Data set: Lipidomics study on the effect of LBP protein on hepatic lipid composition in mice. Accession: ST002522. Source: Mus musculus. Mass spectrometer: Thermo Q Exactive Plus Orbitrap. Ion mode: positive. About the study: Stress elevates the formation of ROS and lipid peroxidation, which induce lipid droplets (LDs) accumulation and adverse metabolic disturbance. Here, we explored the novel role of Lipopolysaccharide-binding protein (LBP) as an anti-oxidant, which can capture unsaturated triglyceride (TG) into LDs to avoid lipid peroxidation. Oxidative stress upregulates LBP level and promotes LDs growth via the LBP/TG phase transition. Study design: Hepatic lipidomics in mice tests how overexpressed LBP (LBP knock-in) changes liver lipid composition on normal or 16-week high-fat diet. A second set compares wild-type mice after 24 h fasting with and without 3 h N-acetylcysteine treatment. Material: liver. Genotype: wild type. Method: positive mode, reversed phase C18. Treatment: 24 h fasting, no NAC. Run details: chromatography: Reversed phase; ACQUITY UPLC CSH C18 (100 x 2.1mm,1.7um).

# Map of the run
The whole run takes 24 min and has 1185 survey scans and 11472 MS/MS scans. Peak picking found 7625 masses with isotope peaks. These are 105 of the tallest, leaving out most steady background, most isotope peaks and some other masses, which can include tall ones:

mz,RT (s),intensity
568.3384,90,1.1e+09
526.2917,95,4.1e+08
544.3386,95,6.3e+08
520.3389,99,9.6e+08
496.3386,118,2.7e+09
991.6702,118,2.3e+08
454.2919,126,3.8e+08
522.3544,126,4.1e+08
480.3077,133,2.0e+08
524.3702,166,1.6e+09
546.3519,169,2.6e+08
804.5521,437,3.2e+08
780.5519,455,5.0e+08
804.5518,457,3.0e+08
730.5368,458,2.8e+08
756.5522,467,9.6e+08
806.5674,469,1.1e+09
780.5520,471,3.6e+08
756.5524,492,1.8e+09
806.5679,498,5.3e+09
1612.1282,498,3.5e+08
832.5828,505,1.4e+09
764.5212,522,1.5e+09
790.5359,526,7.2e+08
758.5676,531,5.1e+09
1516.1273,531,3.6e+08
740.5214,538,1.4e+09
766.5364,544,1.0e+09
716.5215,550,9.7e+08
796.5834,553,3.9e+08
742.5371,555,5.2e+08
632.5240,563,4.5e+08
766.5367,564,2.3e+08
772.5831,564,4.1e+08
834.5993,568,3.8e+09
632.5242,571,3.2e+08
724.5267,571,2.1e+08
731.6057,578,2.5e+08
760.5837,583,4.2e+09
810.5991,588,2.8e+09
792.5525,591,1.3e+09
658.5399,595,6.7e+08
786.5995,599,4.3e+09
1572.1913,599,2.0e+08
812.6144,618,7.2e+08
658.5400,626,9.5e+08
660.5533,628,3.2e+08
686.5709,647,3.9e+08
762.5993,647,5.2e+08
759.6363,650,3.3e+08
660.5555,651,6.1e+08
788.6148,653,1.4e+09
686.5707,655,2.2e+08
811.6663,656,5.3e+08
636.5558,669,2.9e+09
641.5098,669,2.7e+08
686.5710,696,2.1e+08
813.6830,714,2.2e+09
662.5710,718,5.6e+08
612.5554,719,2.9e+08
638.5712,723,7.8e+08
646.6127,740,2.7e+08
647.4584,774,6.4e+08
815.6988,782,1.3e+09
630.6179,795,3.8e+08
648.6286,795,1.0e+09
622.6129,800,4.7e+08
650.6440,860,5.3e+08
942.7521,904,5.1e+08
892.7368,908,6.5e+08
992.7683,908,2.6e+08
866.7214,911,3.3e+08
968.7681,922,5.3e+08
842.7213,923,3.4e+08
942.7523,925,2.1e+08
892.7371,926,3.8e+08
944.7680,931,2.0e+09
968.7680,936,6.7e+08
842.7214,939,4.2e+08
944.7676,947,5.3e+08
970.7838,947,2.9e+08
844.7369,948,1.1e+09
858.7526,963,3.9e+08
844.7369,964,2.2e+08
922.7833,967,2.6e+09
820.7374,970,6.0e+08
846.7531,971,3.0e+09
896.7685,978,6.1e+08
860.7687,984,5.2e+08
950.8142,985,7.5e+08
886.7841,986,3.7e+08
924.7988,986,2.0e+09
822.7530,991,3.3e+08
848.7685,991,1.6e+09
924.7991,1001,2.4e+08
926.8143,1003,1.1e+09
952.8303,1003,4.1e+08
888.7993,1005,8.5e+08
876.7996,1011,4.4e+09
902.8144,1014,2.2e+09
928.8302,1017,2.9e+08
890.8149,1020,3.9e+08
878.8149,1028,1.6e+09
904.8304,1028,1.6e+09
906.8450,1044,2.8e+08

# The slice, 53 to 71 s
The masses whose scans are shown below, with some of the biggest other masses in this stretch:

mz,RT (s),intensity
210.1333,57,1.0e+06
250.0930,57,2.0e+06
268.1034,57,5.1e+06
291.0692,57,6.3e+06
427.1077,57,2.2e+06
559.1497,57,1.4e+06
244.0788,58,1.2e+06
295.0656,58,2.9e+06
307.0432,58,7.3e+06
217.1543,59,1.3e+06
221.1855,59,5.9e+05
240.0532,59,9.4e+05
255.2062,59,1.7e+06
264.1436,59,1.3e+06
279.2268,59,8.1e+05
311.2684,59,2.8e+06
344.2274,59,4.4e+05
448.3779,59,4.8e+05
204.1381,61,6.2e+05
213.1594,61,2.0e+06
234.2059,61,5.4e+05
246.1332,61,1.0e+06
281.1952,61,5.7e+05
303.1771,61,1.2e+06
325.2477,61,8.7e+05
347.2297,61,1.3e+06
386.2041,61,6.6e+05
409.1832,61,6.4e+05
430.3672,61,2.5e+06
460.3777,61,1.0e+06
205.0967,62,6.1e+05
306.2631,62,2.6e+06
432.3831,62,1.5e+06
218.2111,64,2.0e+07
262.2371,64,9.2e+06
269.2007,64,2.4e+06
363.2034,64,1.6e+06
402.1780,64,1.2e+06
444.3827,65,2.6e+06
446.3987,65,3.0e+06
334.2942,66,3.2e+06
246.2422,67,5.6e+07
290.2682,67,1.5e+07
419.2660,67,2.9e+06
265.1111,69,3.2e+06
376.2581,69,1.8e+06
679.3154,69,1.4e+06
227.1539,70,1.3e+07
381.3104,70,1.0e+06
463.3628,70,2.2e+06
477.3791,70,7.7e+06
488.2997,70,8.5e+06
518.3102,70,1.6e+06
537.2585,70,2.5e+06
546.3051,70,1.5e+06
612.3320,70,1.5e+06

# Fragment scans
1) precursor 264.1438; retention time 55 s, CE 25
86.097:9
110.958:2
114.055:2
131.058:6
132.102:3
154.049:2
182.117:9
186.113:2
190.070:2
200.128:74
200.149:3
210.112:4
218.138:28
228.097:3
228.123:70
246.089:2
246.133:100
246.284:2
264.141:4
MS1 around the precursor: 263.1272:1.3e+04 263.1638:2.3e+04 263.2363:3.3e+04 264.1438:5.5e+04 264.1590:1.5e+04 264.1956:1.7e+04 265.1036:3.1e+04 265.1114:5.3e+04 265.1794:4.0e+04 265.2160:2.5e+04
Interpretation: Likely formula C11H21NO6 ([M+H]+, ion C11H22NO6+).
Candidates for C11H21NO6 [M+H]+, with the chance of each: CC(C)CC(NCC(=O)C(O)C(O)CO)C(=O)O: 0.19; CC(C)CC(NCC1(O)OCC(O)C1O)C(=O)O (in silico): 0.11; CCC(C)C(NCC(=O)C(O)C(O)CO)C(=O)O: 0.04; none of these: 0.66
Peaks: 86.097: C5H12N+; 182.117: C10H16NO2+; 200.128: C10H18NO3+; 228.123: C11H18NO4+

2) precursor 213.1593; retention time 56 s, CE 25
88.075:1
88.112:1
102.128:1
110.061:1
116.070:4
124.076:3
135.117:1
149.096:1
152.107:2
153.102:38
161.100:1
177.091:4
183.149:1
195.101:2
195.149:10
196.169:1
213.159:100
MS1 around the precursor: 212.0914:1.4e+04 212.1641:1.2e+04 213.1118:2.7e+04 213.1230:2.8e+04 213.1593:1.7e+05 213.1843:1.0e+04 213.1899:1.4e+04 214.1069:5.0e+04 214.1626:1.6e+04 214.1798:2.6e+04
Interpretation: The ion is C11H21N2O2+.
Peaks: 116.070: C5H10NO2+; 124.076: C7H10NO+; 152.107: C9H14NO+; 153.102: C8H13N2O+; 195.149: C11H19N2O+; 213.159: C11H21N2O2+ precursor

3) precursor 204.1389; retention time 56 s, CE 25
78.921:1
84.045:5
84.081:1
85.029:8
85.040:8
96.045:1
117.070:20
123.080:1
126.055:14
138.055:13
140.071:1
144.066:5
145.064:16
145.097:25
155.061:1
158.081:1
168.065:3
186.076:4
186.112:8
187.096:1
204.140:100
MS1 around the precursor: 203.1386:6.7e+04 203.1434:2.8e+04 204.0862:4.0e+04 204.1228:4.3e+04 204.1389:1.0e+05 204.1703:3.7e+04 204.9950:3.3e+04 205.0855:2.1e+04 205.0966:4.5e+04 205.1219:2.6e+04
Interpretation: By mass alone: 117.070 C9H9+, 84.045 C4H6NO+. Often a marker: 84.045 (glutamate or glutamine fragment); isomers are possible. The spectrum may be mixed.

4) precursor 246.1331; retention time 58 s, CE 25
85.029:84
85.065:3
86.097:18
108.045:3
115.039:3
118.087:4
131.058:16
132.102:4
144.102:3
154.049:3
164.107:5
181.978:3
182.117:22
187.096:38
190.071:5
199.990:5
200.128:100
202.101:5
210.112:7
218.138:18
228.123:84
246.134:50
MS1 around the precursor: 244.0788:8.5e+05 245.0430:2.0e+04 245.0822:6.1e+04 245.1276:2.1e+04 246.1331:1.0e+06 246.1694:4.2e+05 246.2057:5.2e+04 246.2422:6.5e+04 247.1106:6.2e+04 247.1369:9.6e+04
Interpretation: Comes out with scan 1, and together they fit one molecule, C11H21NO6, as [M+H]+ there and [M+H-H2O]+ here. From this scan alone: CAR 4:1;O, C11H19NO5, [M+H]+; acylcarnitine by its class-specific fragments.
Peaks: 85.029: C4H5O2+; 86.097: C5H12N+; 164.107: C10H14NO+; 182.117: C10H16NO2+; 187.096: C9H15O4+; 190.071: C7H12NO5+; 200.128: C10H18NO3+; 218.138: C10H20NO4+; 228.123: C11H18NO4+; 246.134: C11H20NO5+ precursor

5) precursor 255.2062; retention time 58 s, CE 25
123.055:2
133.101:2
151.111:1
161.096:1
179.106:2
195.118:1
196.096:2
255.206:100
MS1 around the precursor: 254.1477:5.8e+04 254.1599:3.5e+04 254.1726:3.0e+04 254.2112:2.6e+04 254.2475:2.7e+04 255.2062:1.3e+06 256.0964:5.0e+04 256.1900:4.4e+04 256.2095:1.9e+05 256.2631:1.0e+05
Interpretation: By mass alone: 133.101 C10H13+. Tentative formulas, best first: C14H27N2O2+, score 0.36.

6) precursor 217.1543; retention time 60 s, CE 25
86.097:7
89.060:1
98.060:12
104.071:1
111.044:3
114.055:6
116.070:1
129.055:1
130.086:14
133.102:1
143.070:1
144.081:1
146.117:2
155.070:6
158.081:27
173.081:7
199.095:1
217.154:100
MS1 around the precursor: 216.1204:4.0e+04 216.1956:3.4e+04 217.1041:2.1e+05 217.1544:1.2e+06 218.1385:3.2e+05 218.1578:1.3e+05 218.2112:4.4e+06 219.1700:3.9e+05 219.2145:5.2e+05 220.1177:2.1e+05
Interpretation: Tentative composition C10H21N2O3+. Another ion of the same compound would help confirm this.
Peaks: 86.097: C5H12N+; 98.060: C5H8NO+; 111.044: C6H7O2+; 114.055: C5H8NO2+; 116.070: C5H10NO2+; 130.086: C6H12NO2+; 146.117: C7H16NO2+; 158.081: C7H12NO3+; 217.154: C10H21N2O3+ precursor

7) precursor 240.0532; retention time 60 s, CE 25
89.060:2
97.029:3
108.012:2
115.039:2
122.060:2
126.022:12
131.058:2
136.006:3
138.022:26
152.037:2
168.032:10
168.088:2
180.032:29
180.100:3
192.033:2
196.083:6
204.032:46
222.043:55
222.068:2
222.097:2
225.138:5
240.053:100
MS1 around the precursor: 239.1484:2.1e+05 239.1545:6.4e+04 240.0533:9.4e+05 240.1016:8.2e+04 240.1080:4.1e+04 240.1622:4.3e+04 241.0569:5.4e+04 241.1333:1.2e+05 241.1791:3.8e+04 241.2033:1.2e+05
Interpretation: The ion is C7H14NO6S+.
Candidates for C7H15NO7S [M+H-H2O]+, with the chance of each: O=CC(O)C(O)C(O)CNCCS(=O)(=O)O (in silico): 0.22; none of these: 0.78
Peaks: 89.060: C4H9O2+; 97.029: C5H5O2+; 122.060: C7H8NO+; 126.022: C2H8NO3S+; 136.006: C3H6NO3S+; 138.022: C3H8NO3S+; 168.032: C4H10NO4S+; 180.032: C5H10NO4S+; 196.083: C6H14NO6+; 204.032: C7H10NO4S+; 222.043: C7H12NO5S+; 240.053: C7H14NO6S+ precursor

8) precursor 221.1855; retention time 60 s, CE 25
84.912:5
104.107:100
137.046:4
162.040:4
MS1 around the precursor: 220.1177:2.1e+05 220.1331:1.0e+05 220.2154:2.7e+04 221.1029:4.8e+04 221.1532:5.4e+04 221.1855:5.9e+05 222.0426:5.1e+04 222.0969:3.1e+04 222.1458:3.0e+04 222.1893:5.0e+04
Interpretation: Tentative composition C10H25N2O3+. This scan alone may not settle the call.
Peaks: 104.107: C5H14NO+

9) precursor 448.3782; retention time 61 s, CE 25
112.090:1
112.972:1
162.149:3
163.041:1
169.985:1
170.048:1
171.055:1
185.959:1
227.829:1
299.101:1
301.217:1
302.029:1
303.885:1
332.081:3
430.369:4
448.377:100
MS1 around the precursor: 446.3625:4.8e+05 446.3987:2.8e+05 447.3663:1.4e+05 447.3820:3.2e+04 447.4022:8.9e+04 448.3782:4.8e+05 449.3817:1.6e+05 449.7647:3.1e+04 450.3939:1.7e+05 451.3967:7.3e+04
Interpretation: Precursor loses H2O to 430.369. By mass alone: 162.149 C8H20NO2+.

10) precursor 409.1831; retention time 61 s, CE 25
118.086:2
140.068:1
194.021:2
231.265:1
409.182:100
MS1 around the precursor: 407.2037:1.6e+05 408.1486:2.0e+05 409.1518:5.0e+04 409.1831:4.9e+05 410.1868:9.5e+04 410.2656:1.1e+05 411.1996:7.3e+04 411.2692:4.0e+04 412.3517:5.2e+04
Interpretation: The ion is C16H34KO9+. Another ion of the same compound would help confirm this.

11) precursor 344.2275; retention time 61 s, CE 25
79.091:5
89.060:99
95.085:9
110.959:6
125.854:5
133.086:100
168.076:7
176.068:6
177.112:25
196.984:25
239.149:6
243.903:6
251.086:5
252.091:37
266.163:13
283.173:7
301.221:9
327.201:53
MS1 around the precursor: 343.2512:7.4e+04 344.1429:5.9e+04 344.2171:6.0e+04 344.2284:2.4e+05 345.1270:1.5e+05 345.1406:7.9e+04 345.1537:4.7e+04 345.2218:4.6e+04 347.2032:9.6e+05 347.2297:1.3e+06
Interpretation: Precursor loses NH3 to 327.201. By mass alone: 95.085 C7H11+, 89.060 C4H9O2+. Often a marker: 89.060 (polyethylene glycol unit); isomers are possible.

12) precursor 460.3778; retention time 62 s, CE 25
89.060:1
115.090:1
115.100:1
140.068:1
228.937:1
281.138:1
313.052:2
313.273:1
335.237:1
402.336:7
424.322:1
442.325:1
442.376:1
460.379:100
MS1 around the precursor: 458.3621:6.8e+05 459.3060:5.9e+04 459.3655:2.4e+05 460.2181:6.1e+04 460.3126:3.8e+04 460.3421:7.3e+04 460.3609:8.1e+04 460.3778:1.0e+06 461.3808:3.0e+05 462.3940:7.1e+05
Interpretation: Tentative composition C29H50NO3+. This scan alone may not settle the call.
Peaks: 313.273: C19H37O3+; 402.336: C26H44NO2+; 460.379: C29H50NO3+ precursor

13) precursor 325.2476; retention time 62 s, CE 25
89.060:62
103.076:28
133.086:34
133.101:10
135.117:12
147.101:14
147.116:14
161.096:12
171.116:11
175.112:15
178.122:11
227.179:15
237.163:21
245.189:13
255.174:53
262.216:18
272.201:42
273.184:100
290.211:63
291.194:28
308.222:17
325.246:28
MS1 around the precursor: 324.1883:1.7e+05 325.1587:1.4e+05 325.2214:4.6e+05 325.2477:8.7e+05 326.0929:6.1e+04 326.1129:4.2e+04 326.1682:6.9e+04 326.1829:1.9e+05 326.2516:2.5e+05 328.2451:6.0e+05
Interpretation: Tentative composition C18H33N2O3+. This spectrum alone may not be enough to confirm it.
Peaks: 103.076: C5H11O2+; 133.101: C10H13+; 135.117: C10H15+; 147.101: C7H15O3+; 147.116: C11H15+; 161.096: C11H13O+; 175.112: C12H15O+; 178.122: C11H16NO+; 227.179: C17H23+; 272.201: C18H26NO+; 290.211: C18H28NO2+; 308.222: C18H30NO3+; 325.246: C18H33N2O3+ precursor

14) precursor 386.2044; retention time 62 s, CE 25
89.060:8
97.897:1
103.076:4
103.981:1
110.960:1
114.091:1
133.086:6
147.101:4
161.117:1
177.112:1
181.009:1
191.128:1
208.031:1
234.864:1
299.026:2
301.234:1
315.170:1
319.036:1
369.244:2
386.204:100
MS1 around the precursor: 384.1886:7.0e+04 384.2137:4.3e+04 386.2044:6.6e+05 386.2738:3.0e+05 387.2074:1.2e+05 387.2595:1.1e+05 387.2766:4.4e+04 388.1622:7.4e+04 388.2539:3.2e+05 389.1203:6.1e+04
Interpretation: Likely formula C19H29N3O4 ([M+Na]+, ion C19H29N3NaO4+). Another ion of the same compound would help confirm this.
Peaks: 103.076: C5H11O2+; 114.091: C6H12NO+; 147.101: C7H15O3+; 191.128: C9H19O4+; 386.204: C19H29N3NaO4+ precursor

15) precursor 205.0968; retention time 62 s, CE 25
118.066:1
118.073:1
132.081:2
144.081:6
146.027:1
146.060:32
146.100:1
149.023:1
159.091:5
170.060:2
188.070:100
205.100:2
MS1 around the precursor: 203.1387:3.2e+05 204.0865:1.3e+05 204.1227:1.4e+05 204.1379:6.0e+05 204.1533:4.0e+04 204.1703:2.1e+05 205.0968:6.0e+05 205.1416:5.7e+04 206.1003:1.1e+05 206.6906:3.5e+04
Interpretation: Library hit: Tryptophan; C11H12N2O2; [M+H]+; NC(Cc1c[nH]c2ccccc12)C(=O)O. The isomer O=C(O)CNCc1c[nH]c2ccccc12 fits about as well.
Peaks: 118.066: C8H8N+; 132.081: C9H10N+; 144.081: C10H10N+; 146.060: C9H8NO+; 159.091: C10H11N2+; 170.060: C11H8NO+; 188.070: C11H10NO2+

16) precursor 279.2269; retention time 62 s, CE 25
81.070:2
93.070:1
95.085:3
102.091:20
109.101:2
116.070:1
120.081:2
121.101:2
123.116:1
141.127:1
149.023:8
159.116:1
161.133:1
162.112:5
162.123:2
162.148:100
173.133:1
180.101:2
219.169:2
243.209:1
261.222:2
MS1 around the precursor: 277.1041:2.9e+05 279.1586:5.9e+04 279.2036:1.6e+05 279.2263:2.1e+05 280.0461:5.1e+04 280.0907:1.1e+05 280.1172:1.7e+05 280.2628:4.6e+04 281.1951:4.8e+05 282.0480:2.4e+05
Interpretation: By mass alone: 162.148 C8H20NO2+, 102.091 C5H12NO+. Tentative formulas, best first: C13H31N2O4+, score 0.45. The spectrum may be mixed.

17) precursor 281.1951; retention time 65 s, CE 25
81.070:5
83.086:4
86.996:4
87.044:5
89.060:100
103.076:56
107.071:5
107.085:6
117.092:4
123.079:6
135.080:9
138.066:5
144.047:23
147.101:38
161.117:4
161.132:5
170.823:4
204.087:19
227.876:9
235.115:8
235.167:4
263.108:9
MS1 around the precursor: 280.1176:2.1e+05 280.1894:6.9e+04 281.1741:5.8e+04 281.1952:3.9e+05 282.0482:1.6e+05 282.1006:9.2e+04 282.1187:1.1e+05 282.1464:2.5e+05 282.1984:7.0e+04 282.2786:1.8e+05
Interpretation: Tentative composition C13H29O6+.
Peaks: 81.070: C6H9+; 83.086: C6H11+; 87.044: C4H7O2+; 89.060: C4H9O2+; 103.076: C5H11O2+; 107.071: C4H11O3+; 107.085: C8H11+; 117.092: C6H13O2+; 135.080: C9H11O+; 147.101: C7H15O3+; 161.117: C8H17O3+

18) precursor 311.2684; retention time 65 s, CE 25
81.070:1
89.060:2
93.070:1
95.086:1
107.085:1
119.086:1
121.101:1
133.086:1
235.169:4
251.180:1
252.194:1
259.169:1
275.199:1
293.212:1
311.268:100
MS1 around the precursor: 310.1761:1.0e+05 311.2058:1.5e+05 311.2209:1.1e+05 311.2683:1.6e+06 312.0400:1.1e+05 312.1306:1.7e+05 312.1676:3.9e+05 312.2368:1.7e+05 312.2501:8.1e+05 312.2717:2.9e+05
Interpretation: Tentative composition C18H35N2O2+. Another ion of the same compound would help confirm this.

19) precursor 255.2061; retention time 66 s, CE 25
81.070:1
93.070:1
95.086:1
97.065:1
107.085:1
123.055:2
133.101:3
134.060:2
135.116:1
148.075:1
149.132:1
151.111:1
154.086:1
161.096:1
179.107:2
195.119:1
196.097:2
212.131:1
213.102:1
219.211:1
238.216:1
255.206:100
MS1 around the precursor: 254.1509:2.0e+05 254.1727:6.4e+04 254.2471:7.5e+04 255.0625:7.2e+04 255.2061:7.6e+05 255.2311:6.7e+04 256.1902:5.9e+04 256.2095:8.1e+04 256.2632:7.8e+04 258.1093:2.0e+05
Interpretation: Tentative composition C14H27N2O2+. This spectrum alone may not be enough to confirm it.
Peaks: 81.070: C6H9+; 93.070: C7H9+; 95.086: C7H11+; 97.065: C6H9O+; 107.085: C8H11+; 123.055: C6H7N2O+; 133.101: C10H13+; 134.060: C8H8NO+; 135.116: C10H15+; 149.132: C11H17+; 154.086: C8H12NO2+; 255.206: C14H27N2O2+ precursor

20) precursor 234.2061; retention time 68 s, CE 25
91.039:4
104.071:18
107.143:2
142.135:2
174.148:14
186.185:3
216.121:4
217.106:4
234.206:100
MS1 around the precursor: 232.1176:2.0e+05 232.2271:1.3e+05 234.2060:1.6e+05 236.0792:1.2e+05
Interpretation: Tentative composition C12H28NO3+.
Peaks: 91.039: C3H7O3+; 104.071: C4H10NO2+; 174.148: C9H20NO2+; 186.185: C11H24NO+; 234.206: C12H28NO3+ precursor

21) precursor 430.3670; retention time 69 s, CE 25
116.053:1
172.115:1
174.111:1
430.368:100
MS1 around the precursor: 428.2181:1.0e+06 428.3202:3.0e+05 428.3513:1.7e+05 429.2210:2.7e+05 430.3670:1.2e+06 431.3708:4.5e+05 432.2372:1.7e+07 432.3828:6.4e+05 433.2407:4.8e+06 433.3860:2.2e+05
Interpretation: Tentative composition C28H48NO2+. Another ion of the same compound would help confirm this.

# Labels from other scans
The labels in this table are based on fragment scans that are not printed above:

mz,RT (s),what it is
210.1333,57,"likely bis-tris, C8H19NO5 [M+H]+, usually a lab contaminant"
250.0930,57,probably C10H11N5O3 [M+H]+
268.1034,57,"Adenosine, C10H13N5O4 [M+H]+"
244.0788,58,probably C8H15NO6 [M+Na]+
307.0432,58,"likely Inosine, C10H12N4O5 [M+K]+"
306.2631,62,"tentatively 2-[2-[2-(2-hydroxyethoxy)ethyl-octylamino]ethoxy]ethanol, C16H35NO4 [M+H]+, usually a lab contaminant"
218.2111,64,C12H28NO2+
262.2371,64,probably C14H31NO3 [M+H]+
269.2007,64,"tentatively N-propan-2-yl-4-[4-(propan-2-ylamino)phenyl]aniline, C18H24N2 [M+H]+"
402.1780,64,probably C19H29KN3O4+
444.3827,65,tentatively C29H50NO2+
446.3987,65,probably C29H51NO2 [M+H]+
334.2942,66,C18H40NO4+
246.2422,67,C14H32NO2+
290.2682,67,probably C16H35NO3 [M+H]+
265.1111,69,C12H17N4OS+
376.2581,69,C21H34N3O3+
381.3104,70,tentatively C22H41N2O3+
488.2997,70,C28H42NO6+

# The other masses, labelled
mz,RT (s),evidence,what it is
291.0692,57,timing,probably [M+Na]+ of the molecule that gives 307.0432 (likely Inosine)
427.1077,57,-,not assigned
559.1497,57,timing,probably [2M+Na]+ of the molecule that gives 307.0432 (likely Inosine)
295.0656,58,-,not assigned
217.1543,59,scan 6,tentatively C10H21N2O3+
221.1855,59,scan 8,tentatively C10H25N2O3+
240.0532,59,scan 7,C7H14NO6S+
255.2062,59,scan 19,tentatively C14H27N2O2+
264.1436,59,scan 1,probably C11H21NO6 [M+H]+
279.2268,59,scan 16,not assigned
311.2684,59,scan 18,tentatively C18H35N2O2+
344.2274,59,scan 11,not assigned
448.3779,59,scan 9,not assigned
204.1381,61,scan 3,not assigned
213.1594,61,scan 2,C11H21N2O2+
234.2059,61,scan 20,tentatively C12H28NO3+
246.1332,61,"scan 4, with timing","CAR 4:1;O, C11H19NO5 [M+H]+, though it may just be [M+H-H2O]+ of the molecule that gives 264.1436 (C11H21NO6)"
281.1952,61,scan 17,tentatively C13H29O6+
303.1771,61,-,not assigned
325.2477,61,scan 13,tentatively C18H33N2O3+
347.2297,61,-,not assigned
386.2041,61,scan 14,probably C19H29N3O4 [M+Na]+
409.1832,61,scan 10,probably C16H34KO9+
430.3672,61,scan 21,tentatively C28H48NO2+
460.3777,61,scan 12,tentatively C29H50NO3+
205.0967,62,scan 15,"putatively Tryptophan or an isomer, C11H12N2O2 [M+H]+"
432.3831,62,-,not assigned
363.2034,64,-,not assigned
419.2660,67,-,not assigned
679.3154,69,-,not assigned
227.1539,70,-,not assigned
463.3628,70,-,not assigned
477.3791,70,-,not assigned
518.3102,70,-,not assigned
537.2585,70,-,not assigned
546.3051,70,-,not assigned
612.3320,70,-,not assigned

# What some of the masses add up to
- At 58 s, 3 masses probably come from one molecule, likely Inosine (C10H12N4O5): 307.0432 [M+K]+, 291.0692 [M+Na]+ and 559.1497 [2M+Na]+.